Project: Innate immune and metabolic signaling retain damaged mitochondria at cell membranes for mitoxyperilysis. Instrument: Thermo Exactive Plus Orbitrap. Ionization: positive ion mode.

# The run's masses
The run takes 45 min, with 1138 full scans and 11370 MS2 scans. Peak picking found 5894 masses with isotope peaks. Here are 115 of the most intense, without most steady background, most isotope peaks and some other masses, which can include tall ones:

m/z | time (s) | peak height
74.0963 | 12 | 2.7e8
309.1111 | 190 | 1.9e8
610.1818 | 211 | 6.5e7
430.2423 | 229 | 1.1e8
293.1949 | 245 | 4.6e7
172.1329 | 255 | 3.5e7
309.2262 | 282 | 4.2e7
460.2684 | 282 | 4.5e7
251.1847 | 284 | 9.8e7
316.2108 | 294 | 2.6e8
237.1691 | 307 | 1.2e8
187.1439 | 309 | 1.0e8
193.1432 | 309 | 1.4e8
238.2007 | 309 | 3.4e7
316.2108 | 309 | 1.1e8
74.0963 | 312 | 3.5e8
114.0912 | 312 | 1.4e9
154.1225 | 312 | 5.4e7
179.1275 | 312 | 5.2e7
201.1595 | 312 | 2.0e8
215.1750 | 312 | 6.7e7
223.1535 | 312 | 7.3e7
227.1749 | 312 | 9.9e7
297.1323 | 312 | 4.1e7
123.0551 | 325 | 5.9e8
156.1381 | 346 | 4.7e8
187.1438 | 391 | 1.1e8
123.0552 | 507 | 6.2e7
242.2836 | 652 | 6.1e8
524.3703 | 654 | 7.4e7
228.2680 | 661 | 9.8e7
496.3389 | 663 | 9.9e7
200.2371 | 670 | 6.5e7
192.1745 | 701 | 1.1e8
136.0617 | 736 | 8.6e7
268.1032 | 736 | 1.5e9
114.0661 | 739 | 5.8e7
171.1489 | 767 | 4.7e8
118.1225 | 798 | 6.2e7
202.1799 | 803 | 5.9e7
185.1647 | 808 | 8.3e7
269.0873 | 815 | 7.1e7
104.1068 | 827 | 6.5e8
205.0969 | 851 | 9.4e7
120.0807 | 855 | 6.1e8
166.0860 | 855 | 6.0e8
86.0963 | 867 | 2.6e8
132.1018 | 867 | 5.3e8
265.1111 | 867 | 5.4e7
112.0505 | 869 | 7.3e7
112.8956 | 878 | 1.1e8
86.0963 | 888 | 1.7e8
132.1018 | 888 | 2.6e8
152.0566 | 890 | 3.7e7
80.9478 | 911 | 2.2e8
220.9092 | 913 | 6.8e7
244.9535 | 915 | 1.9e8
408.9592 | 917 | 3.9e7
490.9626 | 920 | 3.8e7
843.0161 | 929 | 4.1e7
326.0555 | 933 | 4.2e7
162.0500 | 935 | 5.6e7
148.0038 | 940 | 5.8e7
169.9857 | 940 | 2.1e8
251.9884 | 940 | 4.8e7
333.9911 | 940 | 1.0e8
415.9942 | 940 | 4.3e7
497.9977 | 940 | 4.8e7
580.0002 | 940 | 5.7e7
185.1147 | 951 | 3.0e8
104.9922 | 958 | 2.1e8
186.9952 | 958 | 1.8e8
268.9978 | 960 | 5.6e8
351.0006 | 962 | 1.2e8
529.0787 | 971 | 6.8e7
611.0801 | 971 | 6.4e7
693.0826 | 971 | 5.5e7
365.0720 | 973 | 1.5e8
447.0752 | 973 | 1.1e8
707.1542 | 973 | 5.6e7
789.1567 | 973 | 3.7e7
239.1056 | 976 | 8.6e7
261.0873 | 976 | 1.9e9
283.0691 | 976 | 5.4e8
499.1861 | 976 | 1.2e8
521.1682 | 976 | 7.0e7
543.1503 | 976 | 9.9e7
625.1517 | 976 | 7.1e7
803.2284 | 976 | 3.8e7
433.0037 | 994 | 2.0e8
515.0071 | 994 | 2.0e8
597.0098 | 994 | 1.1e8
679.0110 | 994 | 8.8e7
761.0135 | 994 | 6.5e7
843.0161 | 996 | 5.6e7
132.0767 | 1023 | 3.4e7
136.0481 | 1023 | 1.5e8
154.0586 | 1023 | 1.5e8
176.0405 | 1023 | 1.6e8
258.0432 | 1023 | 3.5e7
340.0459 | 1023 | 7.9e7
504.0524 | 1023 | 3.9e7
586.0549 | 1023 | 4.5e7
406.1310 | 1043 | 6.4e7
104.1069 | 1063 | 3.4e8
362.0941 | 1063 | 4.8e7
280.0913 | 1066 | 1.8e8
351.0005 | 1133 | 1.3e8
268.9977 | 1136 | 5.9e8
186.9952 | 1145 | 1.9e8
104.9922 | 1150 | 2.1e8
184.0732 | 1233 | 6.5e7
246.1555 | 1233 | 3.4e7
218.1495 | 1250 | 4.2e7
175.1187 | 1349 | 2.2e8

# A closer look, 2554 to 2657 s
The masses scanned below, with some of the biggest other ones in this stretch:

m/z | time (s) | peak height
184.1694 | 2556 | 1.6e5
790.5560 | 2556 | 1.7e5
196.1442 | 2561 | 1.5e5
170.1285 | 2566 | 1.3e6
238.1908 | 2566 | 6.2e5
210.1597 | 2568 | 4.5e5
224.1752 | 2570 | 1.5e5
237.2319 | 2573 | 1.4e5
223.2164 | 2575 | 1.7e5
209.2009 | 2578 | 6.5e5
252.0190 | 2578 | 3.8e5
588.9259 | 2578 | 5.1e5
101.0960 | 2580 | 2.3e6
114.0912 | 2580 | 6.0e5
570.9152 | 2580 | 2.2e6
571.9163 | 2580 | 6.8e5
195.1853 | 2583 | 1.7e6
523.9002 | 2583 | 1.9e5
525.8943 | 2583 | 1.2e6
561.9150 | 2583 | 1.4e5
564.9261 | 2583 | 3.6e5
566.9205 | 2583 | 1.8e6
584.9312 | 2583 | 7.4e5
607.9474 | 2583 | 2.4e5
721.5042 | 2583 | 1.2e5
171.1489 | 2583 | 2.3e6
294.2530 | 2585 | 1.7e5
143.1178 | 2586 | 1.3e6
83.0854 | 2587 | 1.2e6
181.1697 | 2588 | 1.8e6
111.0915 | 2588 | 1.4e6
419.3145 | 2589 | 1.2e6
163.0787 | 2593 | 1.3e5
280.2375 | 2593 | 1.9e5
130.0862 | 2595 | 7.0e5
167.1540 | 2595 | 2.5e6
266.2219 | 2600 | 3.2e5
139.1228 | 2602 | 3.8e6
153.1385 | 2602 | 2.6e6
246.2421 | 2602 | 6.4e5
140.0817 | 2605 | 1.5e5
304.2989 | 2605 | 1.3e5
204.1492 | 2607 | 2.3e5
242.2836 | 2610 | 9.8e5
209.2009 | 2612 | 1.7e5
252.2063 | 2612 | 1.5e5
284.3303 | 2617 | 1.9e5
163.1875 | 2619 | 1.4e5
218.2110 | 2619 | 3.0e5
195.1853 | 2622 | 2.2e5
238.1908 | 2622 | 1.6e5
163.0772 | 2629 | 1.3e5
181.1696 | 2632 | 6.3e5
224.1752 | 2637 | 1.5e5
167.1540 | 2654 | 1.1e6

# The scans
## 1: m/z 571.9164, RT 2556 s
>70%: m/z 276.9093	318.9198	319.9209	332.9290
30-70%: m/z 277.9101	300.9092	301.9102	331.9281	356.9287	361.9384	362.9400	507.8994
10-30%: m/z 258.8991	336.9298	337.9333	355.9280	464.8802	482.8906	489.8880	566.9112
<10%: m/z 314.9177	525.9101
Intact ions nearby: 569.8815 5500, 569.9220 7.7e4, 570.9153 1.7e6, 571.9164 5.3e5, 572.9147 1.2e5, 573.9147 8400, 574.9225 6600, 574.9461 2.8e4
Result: Reads as inorganic or metal-containing ion. Confidence 0.80.

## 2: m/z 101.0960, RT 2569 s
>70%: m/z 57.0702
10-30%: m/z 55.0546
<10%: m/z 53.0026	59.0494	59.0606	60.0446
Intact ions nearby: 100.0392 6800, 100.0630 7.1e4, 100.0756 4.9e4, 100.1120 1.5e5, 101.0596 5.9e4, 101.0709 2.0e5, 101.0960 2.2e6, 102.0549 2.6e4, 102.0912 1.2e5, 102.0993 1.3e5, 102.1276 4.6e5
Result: Likely formula C6H12O ([M+H]+, ion C6H13O+). Confidence 0.91.
Assigned peaks:
  m/z 55.0546 C4H7+ (C2H6O lost)
  m/z 57.0702 C4H9+ (C2H4O lost)
  m/z 59.0494 C3H7O+ (C3H6 lost)
Candidates, with the chance of each:
  n-Butyl vinyl ether, C=COCCCC as [M+H]+ 16%
  2-Butoxyethanol, CCCCOCCO as [M+H-H2O]+ 4%
  1-ethenoxy-2-methylpropane, C=COCC(C)C as [M+H]+ 4%
  3-methylpentanal, CCC(C)CC=O as [M+H]+ 3%
  3,3-Dimethylbutyraldehyde, CC(C)(C)CC=O as [M+H]+ 3%
  none of these 70%

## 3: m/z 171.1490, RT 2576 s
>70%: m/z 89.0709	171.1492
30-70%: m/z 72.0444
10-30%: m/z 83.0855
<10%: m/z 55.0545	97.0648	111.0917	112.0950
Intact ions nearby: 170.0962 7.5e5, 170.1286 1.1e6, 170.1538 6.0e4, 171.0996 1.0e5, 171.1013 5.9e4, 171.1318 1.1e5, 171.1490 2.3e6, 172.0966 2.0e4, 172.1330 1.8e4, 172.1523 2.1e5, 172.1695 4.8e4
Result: Likely formula C9H18N2O ([M+H]+, ion C9H19N2O+). Confidence 0.91.
Assigned peaks:
  m/z 55.0545 C4H7+ (C5H12N2O lost)
  m/z 72.0444 C3H6NO+ (C6H13N lost)
  m/z 83.0855 C6H11+ (C3H8N2O lost)
  m/z 89.0709 C3H9N2O+ (C6H10 lost)
  m/z 111.0917 C6H11N2+ (C3H8O lost)
  m/z 171.1492 C9H19N2O+ (precursor)
Candidates for C9H18N2O [M+H]+, with the chance of each:
  3-Cyclohexyl-1,1-dimethylurea, CN(C)C(=O)NC1CCCCC1 28%
  none of these 72%

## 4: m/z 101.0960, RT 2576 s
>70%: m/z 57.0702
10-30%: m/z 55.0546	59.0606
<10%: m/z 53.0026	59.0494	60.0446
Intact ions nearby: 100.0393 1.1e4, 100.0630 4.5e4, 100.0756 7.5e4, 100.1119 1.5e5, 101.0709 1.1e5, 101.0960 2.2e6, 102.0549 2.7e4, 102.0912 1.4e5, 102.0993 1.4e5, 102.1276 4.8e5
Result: Likely formula C6H12O ([M+H]+, ion C6H13O+). Confidence 0.91.
Assigned peaks:
  m/z 55.0546 C4H7+ (C2H6O lost)
  m/z 57.0702 C4H9+ (C2H4O lost)
  m/z 59.0494 C3H7O+ (C3H6 lost)
Candidates, with the chance of each:
  n-Butyl vinyl ether, C=COCCCC as [M+H]+ 16%
  2-Butoxyethanol, CCCCOCCO as [M+H-H2O]+ 4%
  1-ethenoxy-2-methylpropane, C=COCC(C)C as [M+H]+ 4%
  3-methylpentanal, CCC(C)CC=O as [M+H]+ 3%
  3,3-Dimethylbutyraldehyde, CC(C)(C)CC=O as [M+H]+ 3%
  none of these 70%

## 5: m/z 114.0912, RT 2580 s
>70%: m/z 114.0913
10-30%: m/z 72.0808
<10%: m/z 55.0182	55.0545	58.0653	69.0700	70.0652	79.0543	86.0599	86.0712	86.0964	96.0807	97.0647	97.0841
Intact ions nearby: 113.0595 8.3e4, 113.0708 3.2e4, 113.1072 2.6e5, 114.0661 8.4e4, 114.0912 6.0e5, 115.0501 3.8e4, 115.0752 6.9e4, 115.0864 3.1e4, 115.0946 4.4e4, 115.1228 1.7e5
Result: Ion formula C6H12NO+; adduct and structure open. Confidence 1.00.
Assigned peaks:
  m/z 55.0182 C3H3O+ (C3H9N lost)
  m/z 55.0545 C4H7+ (C2H5NO lost)
  m/z 58.0653 C3H8N+ (C3H4O lost)
  m/z 69.0700 C5H9+ (CH3NO lost)
  m/z 70.0652 C4H8N+ (C2H4O lost)
  m/z 72.0808 C4H10N+ (C2H2O lost)
  m/z 79.0543 C6H7+ (H2O + NH3 lost)
  m/z 86.0599 C4H8NO+ (C2H4 lost)
  m/z 86.0964 C5H12N+ (CO lost)
  m/z 96.0807 C6H10N+ (H2O lost)
  m/z 97.0647 C6H9O+ (NH3 lost)
  m/z 114.0913 C6H12NO+ (precursor)

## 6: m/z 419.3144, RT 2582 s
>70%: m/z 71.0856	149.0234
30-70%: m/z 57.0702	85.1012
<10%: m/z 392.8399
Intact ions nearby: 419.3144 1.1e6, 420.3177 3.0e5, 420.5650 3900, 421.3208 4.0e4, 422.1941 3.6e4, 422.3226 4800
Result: Precursor ion composition C26H43O4+; no structure assigned.
Assigned peaks:
  m/z 57.0702 C4H9+
  m/z 71.0856 C5H11+
  m/z 85.1012 C6H13+
  m/z 149.0234 C8H5O3+

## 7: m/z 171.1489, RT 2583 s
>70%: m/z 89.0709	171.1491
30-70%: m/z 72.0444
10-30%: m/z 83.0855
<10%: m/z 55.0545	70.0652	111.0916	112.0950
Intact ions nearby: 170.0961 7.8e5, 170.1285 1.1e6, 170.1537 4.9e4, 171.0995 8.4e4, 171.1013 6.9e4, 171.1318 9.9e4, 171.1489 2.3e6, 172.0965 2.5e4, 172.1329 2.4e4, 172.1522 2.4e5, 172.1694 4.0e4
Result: Likely formula C9H18N2O ([M+H]+, ion C9H19N2O+). Confidence 0.91.
Assigned peaks:
  m/z 55.0545 C4H7+ (C5H12N2O lost)
  m/z 72.0444 C3H6NO+ (C6H13N lost)
  m/z 83.0855 C6H11+ (C3H8N2O lost)
  m/z 89.0709 C3H9N2O+ (C6H10 lost)
  m/z 111.0916 C6H11N2+ (C3H8O lost)
  m/z 171.1491 C9H19N2O+ (precursor)
Candidates for C9H18N2O [M+H]+, with the chance of each:
  3-Cyclohexyl-1,1-dimethylurea, CN(C)C(=O)NC1CCCCC1 28%
  none of these 72%

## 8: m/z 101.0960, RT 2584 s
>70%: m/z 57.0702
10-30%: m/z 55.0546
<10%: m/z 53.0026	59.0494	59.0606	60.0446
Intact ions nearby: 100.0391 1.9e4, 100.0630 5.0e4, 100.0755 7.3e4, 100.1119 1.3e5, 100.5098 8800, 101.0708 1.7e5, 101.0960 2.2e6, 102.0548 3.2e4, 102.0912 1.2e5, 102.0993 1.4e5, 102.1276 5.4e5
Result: Likely formula C6H12O ([M+H]+, ion C6H13O+). Confidence 0.91.
Assigned peaks:
  m/z 55.0546 C4H7+ (C2H6O lost)
  m/z 57.0702 C4H9+ (C2H4O lost)
  m/z 59.0494 C3H7O+ (C3H6 lost)
Candidates, with the chance of each:
  n-Butyl vinyl ether, C=COCCCC as [M+H]+ 16%
  2-Butoxyethanol, CCCCOCCO as [M+H-H2O]+ 4%
  1-ethenoxy-2-methylpropane, C=COCC(C)C as [M+H]+ 4%
  3-methylpentanal, CCC(C)CC=O as [M+H]+ 3%
  3,3-Dimethylbutyraldehyde, CC(C)(C)CC=O as [M+H]+ 3%
  none of these 70%

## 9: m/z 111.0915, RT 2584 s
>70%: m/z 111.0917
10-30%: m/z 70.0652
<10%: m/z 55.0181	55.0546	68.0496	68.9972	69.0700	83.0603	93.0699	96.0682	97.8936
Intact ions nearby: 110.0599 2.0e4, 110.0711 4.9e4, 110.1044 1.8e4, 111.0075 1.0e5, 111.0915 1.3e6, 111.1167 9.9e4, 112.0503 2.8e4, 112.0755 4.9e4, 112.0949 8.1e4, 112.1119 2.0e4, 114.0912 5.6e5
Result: Ion formula C6H11N2+; adduct and structure open. Confidence 0.97.
Assigned peaks:
  m/z 55.0546 C4H7+ (C2H4N2 lost)
  m/z 68.0496 C4H6N+ (C2H5N lost)
  m/z 69.0700 C5H9+ (CH2N2 lost)
  m/z 70.0652 C4H8N+ (C2H3N lost)
  m/z 83.0603 C4H7N2+ (C2H4 lost)
  m/z 111.0917 C6H11N2+ (precursor)

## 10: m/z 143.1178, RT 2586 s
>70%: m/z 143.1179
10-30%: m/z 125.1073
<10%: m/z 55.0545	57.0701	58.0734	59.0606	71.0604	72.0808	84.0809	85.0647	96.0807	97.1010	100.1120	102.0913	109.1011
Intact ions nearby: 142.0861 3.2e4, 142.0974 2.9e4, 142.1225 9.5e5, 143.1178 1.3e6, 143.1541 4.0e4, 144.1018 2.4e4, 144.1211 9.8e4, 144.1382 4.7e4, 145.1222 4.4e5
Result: Ion formula C7H15N2O+; adduct and structure open. Confidence 0.92.
Assigned peaks:
  m/z 55.0545 C4H7+ (C3H8N2O lost)
  m/z 57.0701 C4H9+ (C3H6N2O lost)
  m/z 59.0606 C2H7N2+ (C5H8O lost)
  m/z 71.0604 C3H7N2+ (C4H8O lost)
  m/z 72.0808 C4H10N+ (C3H5NO lost)
  m/z 84.0809 C5H10N+ (C2H5NO lost)
  m/z 85.0647 C5H9O+ (C2H6N2 lost)
  m/z 96.0807 C6H10N+ (CH5NO lost)
  m/z 100.1120 C6H14N+ (HNCO lost)
  m/z 102.0913 C5H12NO+ (C2H3N lost)
  m/z 125.1073 C7H13N2+ (H2O lost)
  m/z 143.1179 C7H15N2O+ (precursor)

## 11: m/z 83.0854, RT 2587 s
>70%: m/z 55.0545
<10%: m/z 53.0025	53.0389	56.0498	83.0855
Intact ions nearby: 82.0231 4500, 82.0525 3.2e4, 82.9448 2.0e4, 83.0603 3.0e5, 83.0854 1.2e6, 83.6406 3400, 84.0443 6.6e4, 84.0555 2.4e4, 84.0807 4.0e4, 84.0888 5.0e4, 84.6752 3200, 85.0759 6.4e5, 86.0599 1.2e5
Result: Ion formula C6H11+; adduct and structure open. Confidence 0.99.
Assigned peaks:
  m/z 55.0545 C4H7+ (C2H4 lost)
  m/z 83.0855 C6H11+ (precursor)

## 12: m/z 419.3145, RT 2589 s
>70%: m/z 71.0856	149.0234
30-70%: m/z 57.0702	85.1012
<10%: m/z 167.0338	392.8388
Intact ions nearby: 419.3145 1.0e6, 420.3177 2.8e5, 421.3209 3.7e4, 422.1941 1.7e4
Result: Formula only (level 4): ion C26H43O4+; adduct uncertain.
Assigned peaks:
  m/z 57.0702 C4H9+
  m/z 71.0856 C5H11+
  m/z 85.1012 C6H13+
  m/z 149.0234 C8H5O3+

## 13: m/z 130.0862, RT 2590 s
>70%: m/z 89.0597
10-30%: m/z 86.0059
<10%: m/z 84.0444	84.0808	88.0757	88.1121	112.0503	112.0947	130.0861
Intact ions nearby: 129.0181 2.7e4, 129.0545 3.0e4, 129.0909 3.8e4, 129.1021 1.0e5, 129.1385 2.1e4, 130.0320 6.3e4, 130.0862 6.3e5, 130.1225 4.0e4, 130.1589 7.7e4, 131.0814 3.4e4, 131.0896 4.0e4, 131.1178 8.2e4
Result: Ion formula C6H12NO2+; adduct and structure open. Confidence 0.98.
Assigned peaks:
  m/z 88.0757 C4H10NO+ (C2H2O lost)
  m/z 89.0597 C4H9O2+ (C2H3N lost)
  m/z 130.0861 C6H12NO2+ (precursor)

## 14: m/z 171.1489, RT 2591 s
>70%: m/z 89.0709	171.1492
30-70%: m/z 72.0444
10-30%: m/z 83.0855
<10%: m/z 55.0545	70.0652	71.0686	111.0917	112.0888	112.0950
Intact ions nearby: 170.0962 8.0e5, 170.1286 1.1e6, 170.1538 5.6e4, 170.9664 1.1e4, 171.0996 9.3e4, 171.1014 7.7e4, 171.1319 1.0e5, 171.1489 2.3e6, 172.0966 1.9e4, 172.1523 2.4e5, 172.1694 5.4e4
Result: Likely formula C9H18N2O ([M+H]+, ion C9H19N2O+). Confidence 0.91.
Assigned peaks:
  m/z 55.0545 C4H7+ (C5H12N2O lost)
  m/z 72.0444 C3H6NO+ (C6H13N lost)
  m/z 83.0855 C6H11+ (C3H8N2O lost)
  m/z 89.0709 C3H9N2O+ (C6H10 lost)
  m/z 111.0917 C6H11N2+ (C3H8O lost)
  m/z 171.1492 C9H19N2O+ (precursor)
Candidates for C9H18N2O [M+H]+, with the chance of each:
  3-Cyclohexyl-1,1-dimethylurea, CN(C)C(=O)NC1CCCCC1 28%
  none of these 72%

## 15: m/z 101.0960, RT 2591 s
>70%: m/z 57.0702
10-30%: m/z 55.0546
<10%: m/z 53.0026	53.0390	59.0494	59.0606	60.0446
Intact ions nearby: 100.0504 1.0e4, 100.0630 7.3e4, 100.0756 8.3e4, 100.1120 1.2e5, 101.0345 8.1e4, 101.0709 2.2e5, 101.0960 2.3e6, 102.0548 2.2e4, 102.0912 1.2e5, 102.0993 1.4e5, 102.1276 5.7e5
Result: Likely formula C6H12O ([M+H]+, ion C6H13O+). Confidence 0.91.
Assigned peaks:
  m/z 55.0546 C4H7+ (C2H6O lost)
  m/z 57.0702 C4H9+ (C2H4O lost)
  m/z 59.0494 C3H7O+ (C3H6 lost)
Candidates, with the chance of each:
  n-Butyl vinyl ether, C=COCCCC as [M+H]+ 16%
  2-Butoxyethanol, CCCCOCCO as [M+H-H2O]+ 4%
  1-ethenoxy-2-methylpropane, C=COCC(C)C as [M+H]+ 4%
  3-methylpentanal, CCC(C)CC=O as [M+H]+ 3%
  3,3-Dimethylbutyraldehyde, CC(C)(C)CC=O as [M+H]+ 3%
  none of these 70%

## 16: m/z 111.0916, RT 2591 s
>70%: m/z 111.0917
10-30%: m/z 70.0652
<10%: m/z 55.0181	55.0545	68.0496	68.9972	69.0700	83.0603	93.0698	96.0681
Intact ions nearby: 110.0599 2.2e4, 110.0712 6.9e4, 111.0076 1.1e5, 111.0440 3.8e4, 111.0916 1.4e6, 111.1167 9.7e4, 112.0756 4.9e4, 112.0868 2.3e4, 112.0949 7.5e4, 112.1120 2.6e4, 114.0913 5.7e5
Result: Ion formula C6H11N2+; adduct and structure open. Confidence 0.97.
Assigned peaks:
  m/z 55.0545 C4H7+ (C2H4N2 lost)
  m/z 68.0496 C4H6N+ (C2H5N lost)
  m/z 69.0700 C5H9+ (CH2N2 lost)
  m/z 70.0652 C4H8N+ (C2H3N lost)
  m/z 83.0603 C4H7N2+ (C2H4 lost)
  m/z 111.0917 C6H11N2+ (precursor)

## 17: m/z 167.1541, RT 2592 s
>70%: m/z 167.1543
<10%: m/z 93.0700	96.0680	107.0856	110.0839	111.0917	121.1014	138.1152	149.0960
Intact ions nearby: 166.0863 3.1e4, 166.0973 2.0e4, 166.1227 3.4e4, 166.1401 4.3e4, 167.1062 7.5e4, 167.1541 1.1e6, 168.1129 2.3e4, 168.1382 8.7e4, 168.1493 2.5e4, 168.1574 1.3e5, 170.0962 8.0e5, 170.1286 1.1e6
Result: Ion formula C10H19N2+; adduct and structure open. Confidence 0.98.
Assigned peaks:
  m/z 93.0700 C7H9+ (C3H10N2 lost)
  m/z 107.0856 C8H11+ (C2H8N2 lost)
  m/z 111.0917 C6H11N2+ (C4H8 lost)
  m/z 121.1014 C9H13+ (CH6N2 lost)
  m/z 167.1543 C10H19N2+ (precursor)

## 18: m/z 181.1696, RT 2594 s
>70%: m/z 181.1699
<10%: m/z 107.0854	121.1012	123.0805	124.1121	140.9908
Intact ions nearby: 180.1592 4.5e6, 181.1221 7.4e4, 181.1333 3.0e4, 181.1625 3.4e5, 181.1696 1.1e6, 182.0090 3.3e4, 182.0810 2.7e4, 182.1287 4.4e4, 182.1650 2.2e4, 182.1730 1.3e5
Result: Ion formula C11H21N2+; adduct and structure open. Confidence 0.91.
Assigned peaks:
  m/z 107.0854 C8H11+ (C3H10N2 lost)
  m/z 121.1012 C9H13+ (C2H8N2 lost)
  m/z 124.1121 C8H14N+ (C3H7N lost)
  m/z 181.1699 C11H21N2+ (precursor)

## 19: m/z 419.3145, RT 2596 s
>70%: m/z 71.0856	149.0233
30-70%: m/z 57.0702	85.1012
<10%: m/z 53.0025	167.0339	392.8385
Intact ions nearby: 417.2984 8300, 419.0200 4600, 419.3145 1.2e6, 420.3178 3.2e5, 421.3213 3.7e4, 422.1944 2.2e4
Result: Precursor ion composition C26H43O4+; no structure assigned.
Assigned peaks:
  m/z 57.0702 C4H9+
  m/z 71.0856 C5H11+
  m/z 85.1012 C6H13+
  m/z 149.0233 C8H5O3+

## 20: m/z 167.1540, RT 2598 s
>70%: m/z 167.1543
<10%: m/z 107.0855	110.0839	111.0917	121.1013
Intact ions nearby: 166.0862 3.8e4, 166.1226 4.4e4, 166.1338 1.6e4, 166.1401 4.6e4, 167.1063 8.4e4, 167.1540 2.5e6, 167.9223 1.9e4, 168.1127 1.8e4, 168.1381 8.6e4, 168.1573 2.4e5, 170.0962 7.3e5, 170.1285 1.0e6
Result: Ion formula C10H19N2+; adduct and structure open. Confidence 0.97.
Assigned peaks:
  m/z 107.0855 C8H11+ (C2H8N2 lost)
  m/z 111.0917 C6H11N2+ (C4H8 lost)
  m/z 121.1013 C9H13+ (CH6N2 lost)
  m/z 167.1543 C10H19N2+ (precursor)

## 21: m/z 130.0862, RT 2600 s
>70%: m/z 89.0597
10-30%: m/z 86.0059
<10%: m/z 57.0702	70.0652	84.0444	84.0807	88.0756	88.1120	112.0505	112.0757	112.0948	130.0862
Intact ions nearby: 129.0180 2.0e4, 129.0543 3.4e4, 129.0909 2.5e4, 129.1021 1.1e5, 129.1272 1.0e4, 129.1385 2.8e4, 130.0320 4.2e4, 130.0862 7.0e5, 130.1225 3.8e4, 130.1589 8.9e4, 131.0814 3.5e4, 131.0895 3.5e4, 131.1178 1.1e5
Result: Ion formula C6H12NO2+; adduct and structure open. Confidence 0.98.
Assigned peaks:
  m/z 88.0756 C4H10NO+ (C2H2O lost)
  m/z 89.0597 C4H9O2+ (C2H3N lost)
  m/z 130.0862 C6H12NO2+ (precursor)

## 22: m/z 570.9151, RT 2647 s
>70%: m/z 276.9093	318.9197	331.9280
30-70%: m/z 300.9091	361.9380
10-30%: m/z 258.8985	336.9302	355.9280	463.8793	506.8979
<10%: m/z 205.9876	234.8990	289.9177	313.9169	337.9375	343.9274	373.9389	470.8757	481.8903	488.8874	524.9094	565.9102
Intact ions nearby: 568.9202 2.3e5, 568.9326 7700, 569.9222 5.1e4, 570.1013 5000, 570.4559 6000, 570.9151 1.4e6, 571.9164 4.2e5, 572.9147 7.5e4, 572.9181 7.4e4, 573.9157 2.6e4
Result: Reads as inorganic or metal-containing ion. Confidence 0.80.

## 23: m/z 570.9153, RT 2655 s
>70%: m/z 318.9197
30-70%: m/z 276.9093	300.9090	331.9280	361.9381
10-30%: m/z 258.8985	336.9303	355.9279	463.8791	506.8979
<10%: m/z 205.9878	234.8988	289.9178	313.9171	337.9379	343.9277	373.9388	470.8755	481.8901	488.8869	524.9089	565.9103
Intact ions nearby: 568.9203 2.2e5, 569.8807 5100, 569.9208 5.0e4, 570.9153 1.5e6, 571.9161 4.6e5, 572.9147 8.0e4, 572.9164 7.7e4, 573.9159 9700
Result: Reads as inorganic or metal-containing ion. Confidence 0.80.

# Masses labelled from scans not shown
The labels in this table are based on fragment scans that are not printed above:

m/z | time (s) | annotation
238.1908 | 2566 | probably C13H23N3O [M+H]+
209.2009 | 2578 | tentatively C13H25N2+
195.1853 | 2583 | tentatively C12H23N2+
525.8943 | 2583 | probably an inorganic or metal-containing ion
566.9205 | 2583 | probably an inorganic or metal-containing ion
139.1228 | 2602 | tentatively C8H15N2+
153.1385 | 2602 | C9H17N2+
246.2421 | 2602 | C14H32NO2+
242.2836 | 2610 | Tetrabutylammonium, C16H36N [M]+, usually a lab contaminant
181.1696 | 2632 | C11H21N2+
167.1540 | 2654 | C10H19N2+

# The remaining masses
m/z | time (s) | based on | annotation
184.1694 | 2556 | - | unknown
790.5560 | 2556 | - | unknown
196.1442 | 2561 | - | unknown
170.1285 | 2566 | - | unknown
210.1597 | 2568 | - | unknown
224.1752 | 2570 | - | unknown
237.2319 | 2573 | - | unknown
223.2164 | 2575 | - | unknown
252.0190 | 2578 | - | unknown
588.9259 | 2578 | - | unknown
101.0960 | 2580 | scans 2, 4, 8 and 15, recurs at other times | probably C6H12O [M+H]+ (perhaps background, or a peak's tail)
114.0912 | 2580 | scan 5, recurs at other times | C6H12NO+ (perhaps background, or a peak's tail)
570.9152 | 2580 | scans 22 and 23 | probably an inorganic or metal-containing ion
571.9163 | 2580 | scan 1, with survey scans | probably an isotope peak of 570.9152
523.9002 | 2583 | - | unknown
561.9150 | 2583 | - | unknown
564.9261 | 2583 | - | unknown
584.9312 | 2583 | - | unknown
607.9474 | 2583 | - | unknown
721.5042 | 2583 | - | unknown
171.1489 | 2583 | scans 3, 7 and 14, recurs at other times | probably C9H18N2O [M+H]+ (perhaps background, or a peak's tail)
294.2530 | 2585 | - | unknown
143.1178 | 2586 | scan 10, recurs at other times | C7H15N2O+ (perhaps background, or a peak's tail)
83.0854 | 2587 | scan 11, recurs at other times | C6H11+ (perhaps background, or a peak's tail)
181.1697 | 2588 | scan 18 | C11H21N2+
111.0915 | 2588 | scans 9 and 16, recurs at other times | C6H11N2+ (perhaps background, or a peak's tail)
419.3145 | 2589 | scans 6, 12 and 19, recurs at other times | C26H43O4+ (perhaps background, or a peak's tail)
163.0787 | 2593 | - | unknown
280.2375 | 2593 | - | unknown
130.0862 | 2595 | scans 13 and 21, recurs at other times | C6H12NO2+ (perhaps background, or a peak's tail)
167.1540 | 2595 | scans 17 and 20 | C10H19N2+
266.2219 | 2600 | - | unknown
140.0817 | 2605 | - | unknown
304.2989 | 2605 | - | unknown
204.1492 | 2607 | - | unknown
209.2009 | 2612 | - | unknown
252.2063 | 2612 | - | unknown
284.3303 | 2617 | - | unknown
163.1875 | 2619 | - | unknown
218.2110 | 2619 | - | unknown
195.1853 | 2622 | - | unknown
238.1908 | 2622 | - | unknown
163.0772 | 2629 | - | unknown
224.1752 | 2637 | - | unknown